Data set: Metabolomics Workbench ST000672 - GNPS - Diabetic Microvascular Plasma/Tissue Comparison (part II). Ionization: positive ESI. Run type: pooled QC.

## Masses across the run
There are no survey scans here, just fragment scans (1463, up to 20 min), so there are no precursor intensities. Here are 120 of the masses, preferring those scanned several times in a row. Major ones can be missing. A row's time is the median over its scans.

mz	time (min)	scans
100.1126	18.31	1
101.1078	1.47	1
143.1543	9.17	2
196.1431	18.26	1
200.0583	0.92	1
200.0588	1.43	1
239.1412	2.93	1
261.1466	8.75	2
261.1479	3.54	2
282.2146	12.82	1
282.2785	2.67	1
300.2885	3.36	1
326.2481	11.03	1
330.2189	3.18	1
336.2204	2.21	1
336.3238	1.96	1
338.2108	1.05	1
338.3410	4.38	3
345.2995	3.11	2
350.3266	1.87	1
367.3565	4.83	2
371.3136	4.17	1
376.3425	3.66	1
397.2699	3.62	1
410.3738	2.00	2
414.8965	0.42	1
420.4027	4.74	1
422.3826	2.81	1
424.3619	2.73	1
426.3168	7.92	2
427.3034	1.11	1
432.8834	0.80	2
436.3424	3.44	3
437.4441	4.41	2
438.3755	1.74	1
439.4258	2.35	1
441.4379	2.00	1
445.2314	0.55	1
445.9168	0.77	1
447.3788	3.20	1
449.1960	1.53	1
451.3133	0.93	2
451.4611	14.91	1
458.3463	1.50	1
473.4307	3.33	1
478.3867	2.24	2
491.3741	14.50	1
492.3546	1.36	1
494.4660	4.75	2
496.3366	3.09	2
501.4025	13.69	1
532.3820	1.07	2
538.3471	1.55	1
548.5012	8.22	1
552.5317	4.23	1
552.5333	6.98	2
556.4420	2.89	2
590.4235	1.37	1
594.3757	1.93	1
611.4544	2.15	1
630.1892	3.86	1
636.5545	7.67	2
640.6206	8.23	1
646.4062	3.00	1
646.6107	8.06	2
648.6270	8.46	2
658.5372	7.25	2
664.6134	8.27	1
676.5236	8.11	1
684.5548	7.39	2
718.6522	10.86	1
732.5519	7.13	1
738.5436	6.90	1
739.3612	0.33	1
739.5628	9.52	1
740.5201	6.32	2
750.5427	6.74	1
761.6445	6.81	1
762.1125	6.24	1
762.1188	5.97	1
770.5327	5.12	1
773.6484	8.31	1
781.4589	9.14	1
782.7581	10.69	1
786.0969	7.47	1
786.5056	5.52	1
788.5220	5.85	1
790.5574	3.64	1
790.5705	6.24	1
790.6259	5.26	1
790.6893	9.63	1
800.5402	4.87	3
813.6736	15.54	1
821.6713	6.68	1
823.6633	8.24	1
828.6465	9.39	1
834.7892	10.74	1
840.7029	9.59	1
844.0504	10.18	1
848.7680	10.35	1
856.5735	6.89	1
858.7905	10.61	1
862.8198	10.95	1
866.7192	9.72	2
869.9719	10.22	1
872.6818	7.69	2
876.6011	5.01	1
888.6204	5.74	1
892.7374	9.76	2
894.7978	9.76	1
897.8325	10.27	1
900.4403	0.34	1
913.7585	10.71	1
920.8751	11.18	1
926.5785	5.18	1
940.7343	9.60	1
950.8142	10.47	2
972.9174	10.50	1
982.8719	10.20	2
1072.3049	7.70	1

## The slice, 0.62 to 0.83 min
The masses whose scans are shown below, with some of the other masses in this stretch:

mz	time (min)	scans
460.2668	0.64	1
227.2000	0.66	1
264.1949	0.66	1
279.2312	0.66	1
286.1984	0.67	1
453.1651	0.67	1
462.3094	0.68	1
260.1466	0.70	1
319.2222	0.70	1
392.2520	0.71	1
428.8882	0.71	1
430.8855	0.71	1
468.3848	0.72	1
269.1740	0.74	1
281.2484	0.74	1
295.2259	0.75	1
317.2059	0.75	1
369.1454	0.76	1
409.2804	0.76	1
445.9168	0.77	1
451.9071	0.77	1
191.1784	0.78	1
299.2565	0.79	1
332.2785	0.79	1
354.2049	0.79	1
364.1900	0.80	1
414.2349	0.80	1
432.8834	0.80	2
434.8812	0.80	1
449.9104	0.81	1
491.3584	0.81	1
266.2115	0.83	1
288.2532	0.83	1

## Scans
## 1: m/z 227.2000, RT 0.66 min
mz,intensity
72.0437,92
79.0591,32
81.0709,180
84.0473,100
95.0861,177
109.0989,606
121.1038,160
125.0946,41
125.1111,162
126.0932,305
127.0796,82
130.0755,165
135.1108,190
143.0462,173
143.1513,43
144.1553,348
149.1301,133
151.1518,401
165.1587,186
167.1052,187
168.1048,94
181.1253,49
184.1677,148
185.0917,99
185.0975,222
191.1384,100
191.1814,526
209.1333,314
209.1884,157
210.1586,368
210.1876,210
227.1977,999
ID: By mass alone: 95.0861 C7H11+, 81.0709 C6H9+. Formula: undetermined. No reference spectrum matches.

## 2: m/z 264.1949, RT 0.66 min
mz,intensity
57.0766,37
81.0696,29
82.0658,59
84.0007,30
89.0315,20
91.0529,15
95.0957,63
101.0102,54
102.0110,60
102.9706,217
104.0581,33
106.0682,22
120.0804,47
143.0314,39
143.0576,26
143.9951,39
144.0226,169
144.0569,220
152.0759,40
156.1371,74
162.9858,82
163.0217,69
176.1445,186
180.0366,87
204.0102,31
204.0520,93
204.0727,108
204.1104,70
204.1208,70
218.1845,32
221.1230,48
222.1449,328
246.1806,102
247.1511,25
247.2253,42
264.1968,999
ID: Tentative composition C16H26NO2+.

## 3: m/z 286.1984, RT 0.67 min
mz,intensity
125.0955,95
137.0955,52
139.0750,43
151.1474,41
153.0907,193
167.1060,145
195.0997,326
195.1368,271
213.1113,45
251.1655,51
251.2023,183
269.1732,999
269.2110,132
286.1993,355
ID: Ion C15H28NO4+, likely [M+NH4]+ of C15H24O4; structure open.
Annotated peaks: 286.1993 = C15H28NO4+ (precursor); 269.1732 = C15H25O4+ loss of NH3; 251.1655 = C15H23O3+ loss of H2O + NH3; 213.1113 = C11H17O4+ loss of C4H11N; 195.1368 = C12H19O2+ loss of C3H9NO2; 167.1060 = C10H15O2+ loss of C5H13NO2; 153.0907 = C9H13O2+ loss of C6H15NO2; 151.1474 = C11H19+ loss of C4H9NO4; 139.0750 = C8H11O2+ loss of C7H17NO2; 137.0955 = C9H13O+ loss of C6H15NO3; 125.0955 = C8H13O+ loss of C7H15NO3

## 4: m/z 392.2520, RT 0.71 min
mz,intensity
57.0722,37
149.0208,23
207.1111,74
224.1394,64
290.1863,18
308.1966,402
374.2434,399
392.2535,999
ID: Ion C21H34N3O4+, likely [M+H]+ of C21H33N3O4; structure open. Class: Benzene and substituted derivatives.
Chance of each structure for C21H33N3O4 [M+H]+: 0.04 CC(C)(C)C(=O)Nc1cc(NC(=O)C(C)(C)C)c(O)c(NC(=O)C(C)(C)C)c1 (in silico); 0.04 CC(C)CC(=O)Nc1cc(NC(=O)CC(C)C)c(O)c(NC(=O)CC(C)C)c1 (in silico); 0.03 CCCCC(=O)Nc1cc(NC(=O)CCCC)c(O)c(NC(=O)CCCC)c1 (in silico); 0.89 something else
Annotated peaks: 392.2535 = C21H34N3O4+ (precursor); 374.2434 = C21H32N3O3+ loss of H2O; 308.1966 = C16H26N3O3+ loss of C5H8O; 290.1863 = C16H24N3O2+ loss of C5H10O2; 224.1394 = C11H18N3O2+ loss of C10H16O2

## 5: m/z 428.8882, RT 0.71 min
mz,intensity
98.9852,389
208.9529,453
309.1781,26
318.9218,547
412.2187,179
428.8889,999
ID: Composition C9H16Cl6O4P+; not identified further. Class: Organic phosphoric acids and derivatives.
Annotated peaks: 428.8889 = C9H16Cl6O4P+ (precursor); 208.9529 = C3H8Cl2O4P+

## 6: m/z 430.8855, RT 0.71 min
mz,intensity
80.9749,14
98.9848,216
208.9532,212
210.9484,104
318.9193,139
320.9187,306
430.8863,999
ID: Reads as inorganic or metal-containing ion.

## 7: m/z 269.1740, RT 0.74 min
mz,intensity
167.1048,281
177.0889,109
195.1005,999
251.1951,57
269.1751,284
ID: Elutes with scan 3, and together they fit one molecule, C15H24O4, as [M+NH4]+ there and [M+H]+ here. The ion is then C15H25O4+.
Annotated peaks: 269.1751 = C15H25O4+ (precursor); 195.1005 = C11H15O3+ loss of C4H10O

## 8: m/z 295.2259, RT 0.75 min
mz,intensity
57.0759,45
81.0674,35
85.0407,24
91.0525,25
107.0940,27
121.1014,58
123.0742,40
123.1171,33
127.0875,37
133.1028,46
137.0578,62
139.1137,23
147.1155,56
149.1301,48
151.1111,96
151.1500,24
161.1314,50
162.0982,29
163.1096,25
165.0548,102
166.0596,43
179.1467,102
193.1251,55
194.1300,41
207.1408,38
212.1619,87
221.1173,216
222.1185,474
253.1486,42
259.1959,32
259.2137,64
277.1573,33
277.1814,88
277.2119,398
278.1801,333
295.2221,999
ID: By mass alone: 123.1171 C9H15+, 121.1014 C9H13+. Formula: undetermined. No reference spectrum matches.

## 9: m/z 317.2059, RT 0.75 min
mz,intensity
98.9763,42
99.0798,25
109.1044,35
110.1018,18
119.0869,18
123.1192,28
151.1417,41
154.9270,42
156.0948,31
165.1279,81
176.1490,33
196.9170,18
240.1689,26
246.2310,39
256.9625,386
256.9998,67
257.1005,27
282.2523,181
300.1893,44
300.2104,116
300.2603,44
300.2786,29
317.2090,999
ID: Tentative composition C18H30NaO3+. Another ion of the same compound would help confirm this.

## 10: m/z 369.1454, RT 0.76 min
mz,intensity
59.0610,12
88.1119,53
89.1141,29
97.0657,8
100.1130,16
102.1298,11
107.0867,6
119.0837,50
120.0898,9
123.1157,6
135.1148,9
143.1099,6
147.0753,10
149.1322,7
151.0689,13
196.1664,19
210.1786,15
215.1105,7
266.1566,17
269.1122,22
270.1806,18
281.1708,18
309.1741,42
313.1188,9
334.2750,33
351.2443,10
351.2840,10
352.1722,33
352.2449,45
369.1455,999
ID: Composition C23H22NaO3+; not identified further. Another ion of the same compound would help confirm this.

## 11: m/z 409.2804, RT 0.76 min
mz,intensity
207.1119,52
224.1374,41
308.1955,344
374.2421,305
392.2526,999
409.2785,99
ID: Appears at about the same time as scan 4, and together they fit one molecule, C21H33N3O4, as [M+H]+ there and [M+NH4]+ here. The ion is then C21H37N4O4+.
Chance of each structure for C21H33N3O4 [M+NH4]+: 0.17 CC(C)(C)C(=O)Nc1cc(NC(=O)C(C)(C)C)c(O)c(NC(=O)C(C)(C)C)c1 (in silico); 0.83 something else
Annotated peaks: 409.2785 = C21H37N4O4+ (precursor); 392.2526 = C21H34N3O4+ loss of NH3; 374.2421 = C21H32N3O3+ loss of H2O + NH3; 308.1955 = C16H26N3O3+ loss of C5H11NO; 207.1119 = C11H15N2O2+

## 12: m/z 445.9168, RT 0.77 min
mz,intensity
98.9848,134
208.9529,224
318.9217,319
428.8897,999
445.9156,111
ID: [M+NH4]+ of C9H15Cl6O4P, probably Tris(1,3-dichloro-2-propyl) phosphate, O=P(OC(CCl)CCl)(OC(CCl)CCl)OC(CCl)CCl. Class: Organic phosphoric acids and derivatives.
Chance of each structure for C9H15Cl6O4P [M+NH4]+: 0.74 Tris(1,3-dichloro-2-propyl) phosphate, O=P(OC(CCl)CCl)(OC(CCl)CCl)OC(CCl)CCl; 0.07 tris(2,3-dichloropropyl) phosphate, O=P(OCC(Cl)CCl)(OCC(Cl)CCl)OCC(Cl)CCl; 0.19 something else
Annotated peaks: 445.9156 = C9H19Cl6NO4P+ (precursor); 428.8897 = C9H16Cl6O4P+ loss of NH3; 208.9529 = C3H8Cl2O4P+

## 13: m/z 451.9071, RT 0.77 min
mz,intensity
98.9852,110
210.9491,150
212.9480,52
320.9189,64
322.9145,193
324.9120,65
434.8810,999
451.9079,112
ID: Reads as inorganic or metal-containing ion.

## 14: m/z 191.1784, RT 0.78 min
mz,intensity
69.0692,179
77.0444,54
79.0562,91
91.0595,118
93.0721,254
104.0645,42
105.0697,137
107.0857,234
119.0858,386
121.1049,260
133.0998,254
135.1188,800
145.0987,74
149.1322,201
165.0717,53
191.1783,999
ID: Composition C14H23+; not identified further. A better scan would help confirm this.

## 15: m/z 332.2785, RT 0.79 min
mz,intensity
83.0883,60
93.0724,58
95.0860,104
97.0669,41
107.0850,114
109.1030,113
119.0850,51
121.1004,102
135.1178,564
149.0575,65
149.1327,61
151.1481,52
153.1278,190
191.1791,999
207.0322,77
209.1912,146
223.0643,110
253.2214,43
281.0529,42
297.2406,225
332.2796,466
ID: Tentative composition C18H38NO4+. This spectrum alone may not be enough to confirm it.

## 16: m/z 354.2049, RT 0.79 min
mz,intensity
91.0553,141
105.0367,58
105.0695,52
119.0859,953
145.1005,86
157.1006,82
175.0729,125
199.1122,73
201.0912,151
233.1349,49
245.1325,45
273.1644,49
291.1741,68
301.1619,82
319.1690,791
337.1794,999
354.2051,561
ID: Composition C22H28NO3+; not identified further.
Annotated peaks: 354.2051 = C22H28NO3+ (precursor); 337.1794 = C22H25O3+ loss of NH3; 319.1690 = C22H23O2+ loss of H2O + NH3; 291.1741 = C21H23O+ loss of CH5NO2; 273.1644 = C21H21+; 245.1325 = C19H17+; 201.0912 = C13H13O2+ loss of C9H15NO; 199.1122 = C14H15O+ loss of C8H13NO2; 157.1006 = C12H13+ loss of C10H15NO3; 145.1005 = C11H13+; 119.0859 = C9H11+; 105.0695 = C8H9+

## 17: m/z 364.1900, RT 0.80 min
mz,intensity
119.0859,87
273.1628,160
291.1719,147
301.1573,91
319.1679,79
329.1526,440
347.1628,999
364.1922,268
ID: Composition C23H26NO3+; not identified further.
Annotated peaks: 364.1922 = C23H26NO3+ (precursor); 347.1628 = C23H23O3+ loss of NH3; 329.1526 = C23H21O2+ loss of H2O + NH3; 319.1679 = C22H23O2+ loss of CH3NO; 301.1573 = C22H21O+ loss of CH5NO2; 273.1628 = C21H21+ loss of C2H5NO3; 119.0859 = C9H11+

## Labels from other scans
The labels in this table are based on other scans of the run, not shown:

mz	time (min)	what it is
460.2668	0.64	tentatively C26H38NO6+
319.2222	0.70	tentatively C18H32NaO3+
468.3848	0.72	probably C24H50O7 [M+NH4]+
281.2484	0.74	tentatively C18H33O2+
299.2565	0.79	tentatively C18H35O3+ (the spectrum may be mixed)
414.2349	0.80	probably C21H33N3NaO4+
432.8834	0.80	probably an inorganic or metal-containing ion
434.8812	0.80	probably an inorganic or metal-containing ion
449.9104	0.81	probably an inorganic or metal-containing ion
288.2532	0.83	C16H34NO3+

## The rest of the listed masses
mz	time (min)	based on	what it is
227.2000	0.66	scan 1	unknown
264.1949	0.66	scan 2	tentatively C16H26NO2+
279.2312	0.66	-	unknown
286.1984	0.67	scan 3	probably C15H24O4 [M+NH4]+
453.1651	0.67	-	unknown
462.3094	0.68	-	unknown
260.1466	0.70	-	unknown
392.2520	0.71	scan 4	probably C21H33N3O4 [M+H]+
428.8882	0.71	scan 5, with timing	probably [M+H]+ of the molecule that gives 445.9168 (likely Tris(1,3-dichloro-2-propyl) phosphate), usually a lab contaminant
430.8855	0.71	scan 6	probably an inorganic or metal-containing ion
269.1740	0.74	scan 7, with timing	probably [M+H]+ of the molecule that gives 286.1984 (C15H24O4)
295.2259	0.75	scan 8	unknown
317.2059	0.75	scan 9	tentatively C18H30NaO3+
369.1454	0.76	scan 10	probably C23H22NaO3+
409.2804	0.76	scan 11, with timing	probably [M+NH4]+ of the molecule that gives 392.2520 (C21H33N3O4)
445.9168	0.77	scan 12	likely Tris(1,3-dichloro-2-propyl) phosphate, C9H15Cl6O4P [M+NH4]+, usually a lab contaminant
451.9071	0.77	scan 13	probably an inorganic or metal-containing ion
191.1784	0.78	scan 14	probably C14H23+
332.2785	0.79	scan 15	tentatively C18H38NO4+
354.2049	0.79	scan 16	C22H28NO3+
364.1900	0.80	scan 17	C23H26NO3+
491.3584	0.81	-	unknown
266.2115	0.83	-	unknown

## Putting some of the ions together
- At 0.67 min, 2 masses probably come from one molecule, C15H24O4: 286.1984 [M+NH4]+ and 269.1740 [M+H]+.
- At 0.71 min, 2 masses probably come from one molecule, C21H33N3O4: 392.2520 [M+H]+ and 409.2804 [M+NH4]+.
- At 0.77 min, 2 masses probably come from one molecule, likely Tris(1,3-dichloro-2-propyl) phosphate (C9H15Cl6O4P), usually a lab contaminant: 445.9168 [M+NH4]+ and 428.8882 [M+H]+.